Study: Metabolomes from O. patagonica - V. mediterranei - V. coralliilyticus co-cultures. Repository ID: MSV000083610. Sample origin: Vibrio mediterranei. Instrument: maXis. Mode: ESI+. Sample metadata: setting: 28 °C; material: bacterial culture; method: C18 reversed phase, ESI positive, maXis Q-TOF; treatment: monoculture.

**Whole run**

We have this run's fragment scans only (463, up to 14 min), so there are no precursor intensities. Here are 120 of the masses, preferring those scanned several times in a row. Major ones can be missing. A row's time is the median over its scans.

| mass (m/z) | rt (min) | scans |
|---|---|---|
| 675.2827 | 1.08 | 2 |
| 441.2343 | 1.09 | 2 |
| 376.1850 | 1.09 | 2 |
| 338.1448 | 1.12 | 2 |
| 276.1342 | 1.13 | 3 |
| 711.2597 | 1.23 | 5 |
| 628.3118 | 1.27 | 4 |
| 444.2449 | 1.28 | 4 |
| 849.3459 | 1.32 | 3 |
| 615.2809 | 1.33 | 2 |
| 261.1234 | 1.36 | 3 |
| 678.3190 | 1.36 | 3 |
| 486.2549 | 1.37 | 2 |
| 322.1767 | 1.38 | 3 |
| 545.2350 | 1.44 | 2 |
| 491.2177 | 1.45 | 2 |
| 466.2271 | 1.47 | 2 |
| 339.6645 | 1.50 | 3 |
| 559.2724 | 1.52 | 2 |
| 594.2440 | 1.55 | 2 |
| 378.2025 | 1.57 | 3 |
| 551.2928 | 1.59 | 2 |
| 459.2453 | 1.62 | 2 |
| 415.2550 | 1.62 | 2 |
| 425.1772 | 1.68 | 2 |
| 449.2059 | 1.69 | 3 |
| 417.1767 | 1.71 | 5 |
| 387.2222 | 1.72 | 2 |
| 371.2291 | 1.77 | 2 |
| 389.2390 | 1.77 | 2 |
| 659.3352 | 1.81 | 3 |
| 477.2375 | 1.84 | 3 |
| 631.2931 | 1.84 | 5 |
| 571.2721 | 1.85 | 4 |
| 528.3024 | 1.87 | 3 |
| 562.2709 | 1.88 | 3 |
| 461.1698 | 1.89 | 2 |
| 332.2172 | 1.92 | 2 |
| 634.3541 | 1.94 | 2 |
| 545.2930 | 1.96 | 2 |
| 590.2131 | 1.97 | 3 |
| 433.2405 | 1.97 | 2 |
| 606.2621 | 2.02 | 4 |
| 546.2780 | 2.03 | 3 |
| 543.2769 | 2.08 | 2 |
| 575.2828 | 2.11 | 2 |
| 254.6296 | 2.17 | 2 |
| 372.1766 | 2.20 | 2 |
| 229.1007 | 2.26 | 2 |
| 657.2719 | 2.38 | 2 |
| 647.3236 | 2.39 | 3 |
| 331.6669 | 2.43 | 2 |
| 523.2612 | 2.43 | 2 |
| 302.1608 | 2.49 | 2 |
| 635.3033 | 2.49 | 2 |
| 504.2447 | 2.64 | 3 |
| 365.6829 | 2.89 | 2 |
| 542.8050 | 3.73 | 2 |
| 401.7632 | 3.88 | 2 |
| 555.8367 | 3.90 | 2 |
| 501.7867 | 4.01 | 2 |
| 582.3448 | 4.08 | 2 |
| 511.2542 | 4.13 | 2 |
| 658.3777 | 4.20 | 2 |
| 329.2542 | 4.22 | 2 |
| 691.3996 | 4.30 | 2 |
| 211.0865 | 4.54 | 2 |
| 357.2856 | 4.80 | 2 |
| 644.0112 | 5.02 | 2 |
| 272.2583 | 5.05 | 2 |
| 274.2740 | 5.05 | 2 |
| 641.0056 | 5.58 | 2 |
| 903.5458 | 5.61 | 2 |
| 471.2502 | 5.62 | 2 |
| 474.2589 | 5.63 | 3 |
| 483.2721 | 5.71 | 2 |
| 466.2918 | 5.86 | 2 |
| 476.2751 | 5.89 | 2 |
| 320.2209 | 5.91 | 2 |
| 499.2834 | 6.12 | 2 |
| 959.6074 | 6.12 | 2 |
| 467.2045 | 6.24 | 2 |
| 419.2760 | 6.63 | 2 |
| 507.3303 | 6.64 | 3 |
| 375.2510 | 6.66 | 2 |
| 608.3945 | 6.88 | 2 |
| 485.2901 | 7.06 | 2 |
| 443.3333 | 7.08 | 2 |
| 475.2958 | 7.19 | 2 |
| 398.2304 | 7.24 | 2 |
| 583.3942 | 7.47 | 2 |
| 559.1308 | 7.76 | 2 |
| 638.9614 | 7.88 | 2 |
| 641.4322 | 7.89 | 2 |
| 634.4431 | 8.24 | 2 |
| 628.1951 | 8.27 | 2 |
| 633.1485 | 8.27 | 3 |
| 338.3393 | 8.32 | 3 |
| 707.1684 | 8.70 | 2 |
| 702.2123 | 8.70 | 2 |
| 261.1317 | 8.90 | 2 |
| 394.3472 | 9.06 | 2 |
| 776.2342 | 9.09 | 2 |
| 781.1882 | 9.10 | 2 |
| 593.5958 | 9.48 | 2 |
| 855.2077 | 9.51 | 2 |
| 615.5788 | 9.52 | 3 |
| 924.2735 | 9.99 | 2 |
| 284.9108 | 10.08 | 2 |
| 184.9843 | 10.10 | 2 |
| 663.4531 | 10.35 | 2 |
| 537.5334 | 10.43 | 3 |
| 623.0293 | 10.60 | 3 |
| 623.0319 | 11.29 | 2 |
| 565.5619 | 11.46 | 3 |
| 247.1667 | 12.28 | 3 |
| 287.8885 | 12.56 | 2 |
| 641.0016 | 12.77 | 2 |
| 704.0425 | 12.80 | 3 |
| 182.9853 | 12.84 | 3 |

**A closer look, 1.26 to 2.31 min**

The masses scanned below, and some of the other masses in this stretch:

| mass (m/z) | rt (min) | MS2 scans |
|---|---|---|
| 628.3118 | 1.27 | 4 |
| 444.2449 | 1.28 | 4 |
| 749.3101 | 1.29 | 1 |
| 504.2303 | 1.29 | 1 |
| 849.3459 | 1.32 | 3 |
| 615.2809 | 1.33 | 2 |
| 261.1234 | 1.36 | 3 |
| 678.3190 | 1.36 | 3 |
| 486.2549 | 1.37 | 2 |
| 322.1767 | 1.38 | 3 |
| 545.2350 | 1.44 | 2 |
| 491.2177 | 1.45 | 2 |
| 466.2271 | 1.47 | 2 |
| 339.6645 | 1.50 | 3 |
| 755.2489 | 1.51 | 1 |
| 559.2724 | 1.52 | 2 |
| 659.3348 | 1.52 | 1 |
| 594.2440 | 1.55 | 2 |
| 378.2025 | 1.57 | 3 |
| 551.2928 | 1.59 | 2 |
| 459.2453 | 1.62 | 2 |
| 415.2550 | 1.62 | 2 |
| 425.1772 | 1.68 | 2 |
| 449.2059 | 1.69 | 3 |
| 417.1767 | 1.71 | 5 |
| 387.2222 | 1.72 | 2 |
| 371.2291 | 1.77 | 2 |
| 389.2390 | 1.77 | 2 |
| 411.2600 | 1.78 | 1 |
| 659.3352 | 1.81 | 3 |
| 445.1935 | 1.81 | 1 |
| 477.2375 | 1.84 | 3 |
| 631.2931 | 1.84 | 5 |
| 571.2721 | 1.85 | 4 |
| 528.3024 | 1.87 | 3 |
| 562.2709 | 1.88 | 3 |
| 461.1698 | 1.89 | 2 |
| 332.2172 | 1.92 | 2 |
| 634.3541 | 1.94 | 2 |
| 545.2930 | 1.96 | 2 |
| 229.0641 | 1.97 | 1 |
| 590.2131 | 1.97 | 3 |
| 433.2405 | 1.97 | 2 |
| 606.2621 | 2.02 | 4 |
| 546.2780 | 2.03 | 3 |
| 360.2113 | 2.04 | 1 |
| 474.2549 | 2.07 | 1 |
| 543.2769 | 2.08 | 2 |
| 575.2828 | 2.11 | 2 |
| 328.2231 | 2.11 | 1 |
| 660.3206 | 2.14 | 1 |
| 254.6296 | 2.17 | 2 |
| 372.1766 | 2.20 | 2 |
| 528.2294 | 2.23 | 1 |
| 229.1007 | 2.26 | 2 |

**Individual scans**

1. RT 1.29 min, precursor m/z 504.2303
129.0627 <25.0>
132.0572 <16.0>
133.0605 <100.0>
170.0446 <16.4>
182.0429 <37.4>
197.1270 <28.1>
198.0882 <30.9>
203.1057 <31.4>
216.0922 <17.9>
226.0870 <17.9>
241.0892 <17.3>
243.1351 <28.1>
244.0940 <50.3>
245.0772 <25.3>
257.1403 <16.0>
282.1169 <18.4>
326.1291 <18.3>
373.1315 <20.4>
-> Formula: undetermined. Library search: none.

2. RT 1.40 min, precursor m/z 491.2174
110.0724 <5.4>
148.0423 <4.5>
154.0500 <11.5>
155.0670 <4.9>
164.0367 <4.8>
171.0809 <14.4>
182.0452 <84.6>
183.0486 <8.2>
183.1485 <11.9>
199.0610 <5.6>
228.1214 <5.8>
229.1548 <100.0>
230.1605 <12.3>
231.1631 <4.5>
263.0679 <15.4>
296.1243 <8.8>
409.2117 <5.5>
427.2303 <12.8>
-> Likely formula C20H34N4O8S ([M+H]+, ion C20H35N4O8S+). Class: Polypeptides.
Peaks:
110.0724 = C5H8N3+
148.0423 = C5H10NO2S+
154.0500 = C7H8NO3+
155.0670 = C3H11N2O5+
164.0367 = C5H10NO3S+
171.0809 = C12H11O+
182.0452 = C8H8NO4+
183.1485 = C10H19N2O+
229.1548 = C11H21N2O3+

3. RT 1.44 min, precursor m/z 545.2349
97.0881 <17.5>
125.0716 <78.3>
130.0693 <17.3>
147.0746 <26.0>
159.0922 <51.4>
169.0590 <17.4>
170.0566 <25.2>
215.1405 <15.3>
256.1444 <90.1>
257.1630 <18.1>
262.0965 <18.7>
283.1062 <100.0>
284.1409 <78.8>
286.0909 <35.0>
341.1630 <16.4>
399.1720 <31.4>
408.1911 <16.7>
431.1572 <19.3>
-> Likely formula C25H32N6O8 ([M+H]+, ion C25H33N6O8+). This scan alone may not settle the call.
Chance of each structure for C25H32N6O8 [M+H]+:
NC(=O)CCC(NC(=O)C(CC(=O)O)NC(=O)C(Cc1c[nH]c2ccccc12)NC(=O)C1CCCN1)C(=O)O (in silico), p=7%
NC(=O)CC(NC(=O)C(CCC(=O)O)NC(=O)C(Cc1c[nH]c2ccccc12)NC(=O)C1CCCN1)C(=O)O (in silico), p=3%
something else, p=90%
Peaks:
125.0716 = C6H9N2O+
159.0922 = C10H11N2+
170.0566 = C6H8N3O3+
215.1405 = C10H19N2O3+
256.1444 = C15H18N3O+
284.1409 = C16H18N3O2+
431.1572 = C20H23N4O7+

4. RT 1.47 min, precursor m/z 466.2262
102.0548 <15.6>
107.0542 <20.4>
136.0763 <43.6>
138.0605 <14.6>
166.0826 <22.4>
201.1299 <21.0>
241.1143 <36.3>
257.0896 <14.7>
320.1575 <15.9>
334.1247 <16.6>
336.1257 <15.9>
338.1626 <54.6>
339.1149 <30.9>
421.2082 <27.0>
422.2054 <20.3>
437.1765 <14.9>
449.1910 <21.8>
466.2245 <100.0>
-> Likely formula C19H33N5O7 ([M+Na]+, ion C19H33N5NaO7+). This ion alone may not settle the call.
Peaks:
102.0548 = C4H8NO2+
136.0763 = C8H10NO+
334.1247 = C15H21NNaO6+
336.1257 = C12H19N5NaO5+
339.1149 = C13H20N2NaO7+
421.2082 = C18H30N4NaO6+ (loss of CH3NO)
466.2245 = precursor

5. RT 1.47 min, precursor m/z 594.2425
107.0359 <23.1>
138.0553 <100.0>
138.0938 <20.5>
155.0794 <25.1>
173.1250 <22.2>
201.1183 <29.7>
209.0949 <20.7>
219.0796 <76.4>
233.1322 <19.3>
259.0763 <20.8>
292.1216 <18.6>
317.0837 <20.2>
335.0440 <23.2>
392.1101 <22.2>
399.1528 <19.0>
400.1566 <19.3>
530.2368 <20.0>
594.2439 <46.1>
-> Likely formula C23H39N5O11S ([M+H]+, ion C23H40N5O11S+). This scan alone may not settle the call.
Peaks:
107.0359 = C4H3N4+
138.0553 = C7H8NO2+
335.0440 = C12H15O9S+
594.2439 = precursor

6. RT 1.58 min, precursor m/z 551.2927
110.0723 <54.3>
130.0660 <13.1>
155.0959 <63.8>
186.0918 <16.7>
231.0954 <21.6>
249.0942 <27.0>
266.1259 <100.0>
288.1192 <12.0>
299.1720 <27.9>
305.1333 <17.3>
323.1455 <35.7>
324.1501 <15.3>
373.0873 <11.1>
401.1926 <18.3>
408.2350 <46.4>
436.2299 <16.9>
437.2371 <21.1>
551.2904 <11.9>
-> Likely formula C24H38N8O7 ([M+H]+, ion C24H39N8O7+). Class: Polypeptides. This scan alone may not settle the call.
Chance of each structure for C24H38N8O7 [M+H]+:
CCC(C)C(NC(=O)CNC(=O)C(CCC(N)=O)NC(=O)C(N)Cc1cnc[nH]1)C(=O)N1CCCC1C(=O)O (in silico), p=6%
CC(C)CC(NC(=O)CNC(=O)C(CCC(N)=O)NC(=O)C(N)Cc1cnc[nH]1)C(=O)N1CCCC1C(=O)O (in silico), p=4%
something else, p=90%
Peaks:
110.0723 = C5H8N3+
130.0660 = C9H8N+
186.0918 = C12H12NO+
249.0942 = C6H13N6O5+
323.1455 = C13H19N6O4+
437.2371 = C21H33N4O6+
551.2904 = precursor

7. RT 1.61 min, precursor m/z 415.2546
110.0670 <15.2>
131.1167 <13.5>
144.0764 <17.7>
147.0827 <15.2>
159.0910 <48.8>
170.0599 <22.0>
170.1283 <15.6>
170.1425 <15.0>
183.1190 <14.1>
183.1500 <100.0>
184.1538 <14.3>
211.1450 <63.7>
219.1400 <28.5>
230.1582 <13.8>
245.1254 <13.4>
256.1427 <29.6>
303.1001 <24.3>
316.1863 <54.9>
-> Tentative composition C19H35N4O6+.
Peaks:
131.1167 = C6H15N2O+
144.0764 = C5H10N3O2+
159.0910 = C10H11N2+
170.0599 = C11H8NO+
170.1283 = C8H16N3O+
183.1500 = C10H19N2O+
211.1450 = C11H19N2O2+
219.1400 = C14H19O2+
245.1254 = C9H17N4O4+
316.1863 = C14H26N3O5+ (loss of C5H9NO)

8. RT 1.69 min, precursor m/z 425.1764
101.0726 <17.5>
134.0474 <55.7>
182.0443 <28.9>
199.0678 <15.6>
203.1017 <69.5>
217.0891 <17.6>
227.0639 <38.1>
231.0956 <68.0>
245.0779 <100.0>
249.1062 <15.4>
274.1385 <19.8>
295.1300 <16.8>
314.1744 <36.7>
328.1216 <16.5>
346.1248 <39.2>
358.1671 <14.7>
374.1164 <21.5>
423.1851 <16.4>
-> Neutral losses: C12H20O10 to 101.0726. Formula: undetermined. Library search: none.

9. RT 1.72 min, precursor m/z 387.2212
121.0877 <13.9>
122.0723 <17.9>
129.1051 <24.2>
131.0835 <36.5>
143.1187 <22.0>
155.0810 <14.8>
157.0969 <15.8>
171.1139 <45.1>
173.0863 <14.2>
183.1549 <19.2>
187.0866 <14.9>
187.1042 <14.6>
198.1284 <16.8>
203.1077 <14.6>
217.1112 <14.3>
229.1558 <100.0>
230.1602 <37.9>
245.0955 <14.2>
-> Formula: undetermined. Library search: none.

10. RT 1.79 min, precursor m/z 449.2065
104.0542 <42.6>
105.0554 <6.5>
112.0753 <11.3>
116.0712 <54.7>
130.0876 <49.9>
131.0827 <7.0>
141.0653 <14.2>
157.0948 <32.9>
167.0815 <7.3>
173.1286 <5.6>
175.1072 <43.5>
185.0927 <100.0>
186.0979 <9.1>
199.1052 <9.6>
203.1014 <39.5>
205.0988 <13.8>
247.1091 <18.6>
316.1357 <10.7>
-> Tentatively CSCCC(NC(=O)C(NC(=O)C(N)C(C)O)C(C)O)C(=O)N1CCCC1C(=O)O or a related isomer (C18H32N4O7S, [M+H]+). Class: Carboxylic acids and derivatives.
Peaks:
104.0542 = C4H10NS+
112.0753 = C6H10NO+
116.0712 = C5H10NO2+
130.0876 = C6H12NO2+
131.0827 = C5H11N2O2+
141.0653 = C6H9N2O2+
167.0815 = C8H11N2O2+
173.1286 = C8H17N2O2+
175.1072 = C7H15N2O3+
185.0927 = C8H13N2O3+
199.1052 = C4H15N4O5+
203.1014 = C8H15N2O4+
205.0988 = C11H13N2O2+

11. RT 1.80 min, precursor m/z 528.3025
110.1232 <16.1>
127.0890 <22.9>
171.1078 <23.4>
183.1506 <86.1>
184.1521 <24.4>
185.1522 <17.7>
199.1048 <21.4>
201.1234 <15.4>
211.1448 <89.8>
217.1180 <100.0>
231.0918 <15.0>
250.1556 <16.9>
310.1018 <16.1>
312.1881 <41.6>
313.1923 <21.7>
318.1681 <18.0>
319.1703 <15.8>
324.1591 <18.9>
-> Tentative composition C24H42N5O8+.
Peaks:
183.1506 = C10H19N2O+
199.1048 = C4H15N4O5+
201.1234 = C9H17N2O3+
211.1448 = C11H19N2O2+
217.1180 = C9H17N2O4+
250.1556 = C13H20N3O2+
312.1881 = C10H26N5O6+

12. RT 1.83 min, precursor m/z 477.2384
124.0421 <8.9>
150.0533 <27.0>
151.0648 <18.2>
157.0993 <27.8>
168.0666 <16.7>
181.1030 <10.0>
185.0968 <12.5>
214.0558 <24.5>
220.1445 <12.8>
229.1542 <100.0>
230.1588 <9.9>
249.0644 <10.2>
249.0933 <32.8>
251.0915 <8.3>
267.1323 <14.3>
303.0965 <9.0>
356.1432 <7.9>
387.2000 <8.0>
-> Likely formula C20H36N4O7S ([M+H]+, ion C20H37N4O7S+). Class: Polypeptides. This scan alone may not settle the call.
Chance of each structure for C20H36N4O7S [M+H]+:
CCC(C)C(NC(=O)C1CCCN1C(=O)C(CCS(C)=O)NC(=O)C(N)C(C)O)C(=O)O (in silico), p=7%
CC(C)CC(NC(=O)C1CCCN1C(=O)C(CCS(C)=O)NC(=O)C(N)C(C)O)C(=O)O (in silico), p=3%
something else, p=90%
Peaks:
124.0421 = C3H10NO2S+
168.0666 = C8H10NO3+
185.0968 = C13H13O+
220.1445 = C12H18N3O+
229.1542 = C11H21N2O3+
303.0965 = C7H19N4O7S+
356.1432 = C15H22N3O7+

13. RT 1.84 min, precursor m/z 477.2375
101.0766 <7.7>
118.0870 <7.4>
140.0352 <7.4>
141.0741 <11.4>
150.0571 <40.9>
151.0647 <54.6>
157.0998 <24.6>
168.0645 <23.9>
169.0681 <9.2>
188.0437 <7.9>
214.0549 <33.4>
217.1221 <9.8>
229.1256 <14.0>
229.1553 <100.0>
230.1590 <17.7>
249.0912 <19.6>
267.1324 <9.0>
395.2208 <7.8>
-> Likely formula C20H36N4O7S ([M+H]+, ion C20H37N4O7S+). Class: Polypeptides. This scan alone may not settle the call.
Chance of each structure for C20H36N4O7S [M+H]+:
CCC(C)C(NC(=O)C1CCCN1C(=O)C(CCS(C)=O)NC(=O)C(N)C(C)O)C(=O)O (in silico), p=7%
CC(C)CC(NC(=O)C1CCCN1C(=O)C(CCS(C)=O)NC(=O)C(N)C(C)O)C(=O)O (in silico), p=3%
something else, p=90%
Peaks:
118.0870 = C5H12NO2+
140.0352 = C6H6NO3+
141.0741 = C8H13S+
217.1221 = C14H17O2+
229.1256 = C12H21O2S+
229.1553 = C11H21N2O3+

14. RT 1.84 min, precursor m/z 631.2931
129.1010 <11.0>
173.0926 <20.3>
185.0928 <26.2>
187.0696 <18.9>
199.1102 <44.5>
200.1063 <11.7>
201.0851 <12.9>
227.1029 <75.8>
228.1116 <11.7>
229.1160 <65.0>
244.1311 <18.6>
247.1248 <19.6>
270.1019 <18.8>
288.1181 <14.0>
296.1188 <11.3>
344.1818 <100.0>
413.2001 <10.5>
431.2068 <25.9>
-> Likely formula C26H42N6O12 ([M+H]+, ion C26H43N6O12+). Class: Polypeptides. This scan alone may not settle the call.
Peaks:
173.0926 = C7H13N2O3+
185.0928 = C8H13N2O3+
200.1063 = C13H14NO+
229.1160 = C5H17N4O6+
247.1248 = C17H15N2+
270.1019 = C18H12N3+
288.1181 = C11H18N3O6+
344.1818 = C15H26N3O6+

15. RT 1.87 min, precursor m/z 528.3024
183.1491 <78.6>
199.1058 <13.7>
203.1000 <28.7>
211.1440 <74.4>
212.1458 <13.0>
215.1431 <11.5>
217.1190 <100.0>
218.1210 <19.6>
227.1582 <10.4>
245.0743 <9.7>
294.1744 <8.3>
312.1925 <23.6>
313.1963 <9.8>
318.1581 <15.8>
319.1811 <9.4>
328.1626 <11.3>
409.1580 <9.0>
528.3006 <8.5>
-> Tentative composition C24H42N5O8+.
Peaks:
183.1491 = C10H19N2O+
211.1440 = C11H19N2O2+
215.1431 = C15H19O+
217.1190 = C9H17N2O4+
245.0743 = C4H13N4O8+
312.1925 = C15H26N3O4+
319.1811 = C21H23N2O+
328.1626 = C13H22N5O5+
528.3006 = precursor

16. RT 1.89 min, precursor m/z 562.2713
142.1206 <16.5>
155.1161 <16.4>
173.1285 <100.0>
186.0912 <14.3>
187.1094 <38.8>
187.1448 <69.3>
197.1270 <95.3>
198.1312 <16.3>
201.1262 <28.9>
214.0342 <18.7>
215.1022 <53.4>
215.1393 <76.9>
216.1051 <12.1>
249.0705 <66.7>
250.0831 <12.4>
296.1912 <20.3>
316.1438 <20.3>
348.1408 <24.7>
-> Likely formula C23H39N5O11 ([M+H]+, ion C23H40N5O11+). This scan alone may not settle the call.
Peaks:
173.1285 = C8H17N2O2+
186.0912 = C12H12NO+
187.1094 = C8H15N2O3+
187.1448 = C9H19N2O2+
214.0342 = C8H8NO6+
215.1022 = C9H15N2O4+
215.1393 = C10H19N2O3+
250.0831 = C11H12N3O4+
296.1912 = C10H26N5O5+
348.1408 = C13H22N3O8+

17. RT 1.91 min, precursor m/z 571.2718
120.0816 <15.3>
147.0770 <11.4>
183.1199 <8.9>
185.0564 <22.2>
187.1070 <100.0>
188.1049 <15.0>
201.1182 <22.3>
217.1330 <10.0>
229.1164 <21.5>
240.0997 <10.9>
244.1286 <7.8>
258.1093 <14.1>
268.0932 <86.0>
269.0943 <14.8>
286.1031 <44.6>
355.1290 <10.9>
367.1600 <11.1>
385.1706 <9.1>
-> Tentative composition C24H39N6O10+. This scan alone may not settle the call.
Peaks:
120.0816 = C8H10N+
147.0770 = C5H11N2O3+
187.1070 = C8H15N2O3+
217.1330 = C13H17N2O+
244.1286 = C10H18N3O4+
258.1093 = C10H16N3O5+
268.0932 = C11H14N3O5+
286.1031 = C11H16N3O6+

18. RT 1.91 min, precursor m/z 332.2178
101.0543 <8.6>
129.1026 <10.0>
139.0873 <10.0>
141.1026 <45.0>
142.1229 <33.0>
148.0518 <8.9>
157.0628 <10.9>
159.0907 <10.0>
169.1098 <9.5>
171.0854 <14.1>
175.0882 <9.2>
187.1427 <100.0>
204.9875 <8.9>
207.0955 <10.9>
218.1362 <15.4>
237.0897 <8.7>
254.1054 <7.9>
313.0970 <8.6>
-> Ranked ion formulas (unconfirmed): C15H30N3O5+, score 0.13. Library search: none.

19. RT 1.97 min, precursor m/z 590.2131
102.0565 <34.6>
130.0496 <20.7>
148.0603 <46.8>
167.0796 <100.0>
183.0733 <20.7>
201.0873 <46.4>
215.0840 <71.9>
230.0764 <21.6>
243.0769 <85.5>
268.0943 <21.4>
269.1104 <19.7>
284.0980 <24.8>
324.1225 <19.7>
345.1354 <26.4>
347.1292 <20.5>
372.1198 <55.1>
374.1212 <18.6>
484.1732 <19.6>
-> Likely formula C23H35N5O11S ([M+H]+, ion C23H36N5O11S+). Class: Polypeptides. This scan alone may not settle the call.
Chance of each structure for C23H35N5O11S [M+H]+:
CSCCC(NC(=O)C1CCC(=O)N1)C(=O)NC(CCC(=O)O)C(=O)NC(C)C(=O)NC(CCC(=O)O)C(=O)O (in silico), p=18%
something else, p=82%
Peaks:
130.0496 = C5H8NO3+
148.0603 = C5H10NO4+
201.0873 = C8H13N2O4+

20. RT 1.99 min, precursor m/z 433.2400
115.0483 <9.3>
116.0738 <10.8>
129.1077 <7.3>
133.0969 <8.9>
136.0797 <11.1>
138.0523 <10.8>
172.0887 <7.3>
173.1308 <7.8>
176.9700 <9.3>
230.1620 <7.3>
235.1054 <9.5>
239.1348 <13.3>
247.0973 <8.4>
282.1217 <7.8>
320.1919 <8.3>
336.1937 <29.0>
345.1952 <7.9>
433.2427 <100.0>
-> Neutral losses: C8H13NO5 to 230.1620. Formula: undetermined. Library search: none.

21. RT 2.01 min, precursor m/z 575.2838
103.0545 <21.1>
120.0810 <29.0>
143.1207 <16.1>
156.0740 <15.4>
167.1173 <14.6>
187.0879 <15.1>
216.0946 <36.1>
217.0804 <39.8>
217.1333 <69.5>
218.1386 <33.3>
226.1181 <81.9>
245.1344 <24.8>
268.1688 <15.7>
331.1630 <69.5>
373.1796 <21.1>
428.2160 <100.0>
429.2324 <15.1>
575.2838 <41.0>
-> Tentatively NC(=O)CCC(NC(=O)C1CCCN1C(=O)C1CCCN1C(=O)C(N)Cc1ccccc1)C(=O)NC(CO)C(=O)O or a related isomer (C27H38N6O8, [M+H]+). Class: Polypeptides. This scan alone may not settle the call.
Peaks:
103.0545 = C8H7+
120.0810 = C8H10N+
167.1173 = C9H15N2O+
187.0879 = C11H11N2O+
217.1333 = C13H17N2O+
226.1181 = C10H16N3O3+
268.1688 = C18H22NO+
575.2838 = precursor

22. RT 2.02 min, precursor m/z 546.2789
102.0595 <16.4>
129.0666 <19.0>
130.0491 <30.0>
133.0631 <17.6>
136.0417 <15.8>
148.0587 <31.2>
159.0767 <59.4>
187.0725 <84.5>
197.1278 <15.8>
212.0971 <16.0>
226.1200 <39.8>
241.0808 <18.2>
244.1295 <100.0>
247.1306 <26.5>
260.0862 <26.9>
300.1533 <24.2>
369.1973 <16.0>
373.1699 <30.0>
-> Likely formula C23H39N5O10 ([M+H]+, ion C23H40N5O10+). This scan alone may not settle the call.
Peaks:
129.0666 = C5H9N2O2+
130.0491 = C5H8NO3+
159.0767 = C6H11N2O3+
187.0725 = C7H11N2O4+
197.1278 = C10H17N2O2+
226.1200 = C10H16N3O3+
244.1295 = C10H18N3O4+
247.1306 = C10H19N2O5+
369.1973 = C13H29N4O8+

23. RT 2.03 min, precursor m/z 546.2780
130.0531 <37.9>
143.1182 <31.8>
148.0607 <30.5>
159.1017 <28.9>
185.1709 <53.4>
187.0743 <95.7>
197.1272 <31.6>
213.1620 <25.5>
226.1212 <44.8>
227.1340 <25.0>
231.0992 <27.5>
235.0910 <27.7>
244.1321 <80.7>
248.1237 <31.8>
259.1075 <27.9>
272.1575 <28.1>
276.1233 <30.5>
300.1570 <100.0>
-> Likely formula C23H39N5O10 ([M+H]+, ion C23H40N5O10+). This scan alone may not settle the call.
Peaks:
143.1182 = C7H15N2O+
159.1017 = C8H15O3+
227.1340 = C6H19N4O5+
231.0992 = C9H15N2O5+
248.1237 = C9H18N3O5+
259.1075 = C14H15N2O3+
272.1575 = C7H22N5O6+
300.1570 = C13H22N3O5+

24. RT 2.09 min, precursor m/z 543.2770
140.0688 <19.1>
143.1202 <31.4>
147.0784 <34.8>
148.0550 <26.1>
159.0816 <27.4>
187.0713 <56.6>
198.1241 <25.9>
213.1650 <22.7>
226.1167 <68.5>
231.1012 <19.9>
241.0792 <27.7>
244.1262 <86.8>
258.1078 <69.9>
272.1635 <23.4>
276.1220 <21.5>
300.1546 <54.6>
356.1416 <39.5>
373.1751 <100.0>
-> Likely formula C23H38N6O9 ([M+H]+, ion C23H39N6O9+). This scan alone may not settle the call.
Peaks:
159.0816 = C11H11O+
198.1241 = C9H16N3O2+
213.1650 = C16H21+
231.1012 = C14H15O3+
241.0792 = C5H13N4O7+
244.1262 = C5H18N5O6+
258.1078 = C10H16N3O5+
300.1546 = C13H22N3O5+
356.1416 = C10H22N5O9+

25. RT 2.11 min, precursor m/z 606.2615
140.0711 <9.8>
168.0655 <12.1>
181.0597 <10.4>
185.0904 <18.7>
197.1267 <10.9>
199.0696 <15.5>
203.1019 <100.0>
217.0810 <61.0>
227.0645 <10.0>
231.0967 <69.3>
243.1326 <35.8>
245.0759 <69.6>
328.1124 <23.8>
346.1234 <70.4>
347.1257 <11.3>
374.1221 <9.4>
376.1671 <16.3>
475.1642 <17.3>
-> Likely formula C24H39N5O13 ([M+H]+, ion C24H40N5O13+). Class: Carboxylic acids and derivatives.
Chance of each structure for C24H39N5O13 [M+H]+:
CCC(C)C(NC(=O)C(CCC(=O)O)NC(=O)C(CC(=O)O)NC(=O)C(CCC(=O)O)NC(=O)C(N)C(C)O)C(=O)O (in silico), p=6%
CC(C)CC(NC(=O)C(CCC(=O)O)NC(=O)C(CC(=O)O)NC(=O)C(CCC(=O)O)NC(=O)C(N)C(C)O)C(=O)O (in silico), p=4%
something else, p=90%
Peaks:
140.0711 = C7H10NO2+
168.0655 = C8H10NO3+
203.1019 = C8H15N2O4+
217.0810 = C8H13N2O5+
231.0967 = C9H15N2O5+
245.0759 = C9H13N2O6+
374.1221 = C14H20N3O9+
376.1671 = C10H26N5O10+
475.1642 = C18H27N4O11+

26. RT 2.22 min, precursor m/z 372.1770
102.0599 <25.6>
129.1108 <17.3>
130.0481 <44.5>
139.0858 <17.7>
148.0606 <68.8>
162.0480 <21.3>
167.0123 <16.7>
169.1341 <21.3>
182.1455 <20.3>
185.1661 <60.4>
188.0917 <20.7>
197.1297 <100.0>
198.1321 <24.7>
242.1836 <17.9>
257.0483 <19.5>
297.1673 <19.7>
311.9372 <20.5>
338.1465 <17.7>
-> Formula: undetermined. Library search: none.

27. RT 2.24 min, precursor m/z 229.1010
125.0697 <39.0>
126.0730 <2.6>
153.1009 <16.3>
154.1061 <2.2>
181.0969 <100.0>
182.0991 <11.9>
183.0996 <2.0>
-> Tentatively cyclo(methionylpropyl), CSCCC1NC(=O)C2CCCN2C1=O or a related isomer (C10H16N2O2S, [M+H]+).
Peaks:
125.0697 = C6H9N2O+
181.0969 = C9H13N2O2+ (loss of CH4S)

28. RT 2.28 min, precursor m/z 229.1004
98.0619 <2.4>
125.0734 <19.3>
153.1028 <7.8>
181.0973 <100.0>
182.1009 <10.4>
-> Tentatively cyclo(methionylpropyl), CSCCC1NC(=O)C2CCCN2C1=O or a related isomer (C10H16N2O2S, [M+H]+).
Peaks:
153.1028 = C8H13N2O+ (loss of C2H4OS)
181.0973 = C9H13N2O2+ (loss of CH4S)

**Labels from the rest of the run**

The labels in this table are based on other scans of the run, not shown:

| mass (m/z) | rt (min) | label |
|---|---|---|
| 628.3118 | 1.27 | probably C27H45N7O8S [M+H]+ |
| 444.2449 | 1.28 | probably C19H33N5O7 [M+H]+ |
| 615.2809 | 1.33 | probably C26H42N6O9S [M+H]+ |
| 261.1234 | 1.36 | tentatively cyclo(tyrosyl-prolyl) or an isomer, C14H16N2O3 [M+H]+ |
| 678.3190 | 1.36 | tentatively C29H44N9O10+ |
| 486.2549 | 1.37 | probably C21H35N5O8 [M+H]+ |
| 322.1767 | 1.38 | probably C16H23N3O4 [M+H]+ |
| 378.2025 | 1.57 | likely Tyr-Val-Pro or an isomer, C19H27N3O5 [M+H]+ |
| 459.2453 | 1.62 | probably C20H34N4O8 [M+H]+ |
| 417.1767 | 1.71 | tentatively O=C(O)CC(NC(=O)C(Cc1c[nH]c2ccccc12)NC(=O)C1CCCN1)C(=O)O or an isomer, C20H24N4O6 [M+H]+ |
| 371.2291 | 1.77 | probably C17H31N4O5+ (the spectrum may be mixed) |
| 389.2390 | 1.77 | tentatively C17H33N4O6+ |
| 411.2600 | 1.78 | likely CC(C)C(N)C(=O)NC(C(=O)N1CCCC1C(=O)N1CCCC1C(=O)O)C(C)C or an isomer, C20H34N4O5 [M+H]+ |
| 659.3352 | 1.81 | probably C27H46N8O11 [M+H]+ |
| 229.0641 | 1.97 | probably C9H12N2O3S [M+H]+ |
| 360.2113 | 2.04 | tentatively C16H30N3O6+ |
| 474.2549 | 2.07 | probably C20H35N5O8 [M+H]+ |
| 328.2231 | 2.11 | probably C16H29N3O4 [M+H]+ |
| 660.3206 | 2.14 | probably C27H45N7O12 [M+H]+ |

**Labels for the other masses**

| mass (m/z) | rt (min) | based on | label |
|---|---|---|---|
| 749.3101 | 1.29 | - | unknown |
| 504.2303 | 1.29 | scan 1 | unknown |
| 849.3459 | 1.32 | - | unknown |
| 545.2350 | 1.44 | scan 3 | probably C25H32N6O8 [M+H]+ |
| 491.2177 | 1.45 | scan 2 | probably C20H34N4O8S [M+H]+ |
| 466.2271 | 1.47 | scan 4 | probably C19H33N5O7 [M+Na]+ |
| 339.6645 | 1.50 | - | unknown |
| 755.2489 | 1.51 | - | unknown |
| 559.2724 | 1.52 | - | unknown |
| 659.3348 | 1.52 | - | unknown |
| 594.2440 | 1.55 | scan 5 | probably C23H39N5O11S [M+H]+ |
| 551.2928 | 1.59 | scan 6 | probably C24H38N8O7 [M+H]+ |
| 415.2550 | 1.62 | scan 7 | tentatively C19H35N4O6+ |
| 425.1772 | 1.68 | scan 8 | unknown |
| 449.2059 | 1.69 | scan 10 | tentatively CSCCC(NC(=O)C(NC(=O)C(N)C(C)O)C(C)O)C(=O)N1CCCC1C(=O)O or an isomer, C18H32N4O7S [M+H]+ |
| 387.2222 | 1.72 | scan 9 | unknown |
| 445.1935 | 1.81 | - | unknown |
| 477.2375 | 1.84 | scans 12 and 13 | probably C20H36N4O7S [M+H]+ |
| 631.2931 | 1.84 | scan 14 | probably C26H42N6O12 [M+H]+ |
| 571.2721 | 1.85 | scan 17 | tentatively C24H39N6O10+ |
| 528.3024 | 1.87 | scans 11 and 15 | tentatively C24H42N5O8+ |
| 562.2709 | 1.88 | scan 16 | probably C23H39N5O11 [M+H]+ |
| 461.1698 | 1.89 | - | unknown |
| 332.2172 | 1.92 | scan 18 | unknown |
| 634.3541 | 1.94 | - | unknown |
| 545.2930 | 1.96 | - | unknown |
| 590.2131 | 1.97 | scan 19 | probably C23H35N5O11S [M+H]+ |
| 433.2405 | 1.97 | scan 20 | unknown |
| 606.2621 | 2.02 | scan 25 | probably C24H39N5O13 [M+H]+ |
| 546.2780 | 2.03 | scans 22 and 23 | probably C23H39N5O10 [M+H]+ |
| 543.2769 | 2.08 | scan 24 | probably C23H38N6O9 [M+H]+ |
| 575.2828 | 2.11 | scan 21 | tentatively NC(=O)CCC(NC(=O)C1CCCN1C(=O)C1CCCN1C(=O)C(N)Cc1ccccc1)C(=O)NC(CO)C(=O)O or an isomer, C27H38N6O8 [M+H]+ |
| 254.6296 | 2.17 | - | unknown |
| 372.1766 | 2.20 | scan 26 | unknown |
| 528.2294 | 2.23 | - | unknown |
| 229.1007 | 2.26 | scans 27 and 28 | tentatively cyclo(methionylpropyl) or an isomer, C10H16N2O2S [M+H]+ |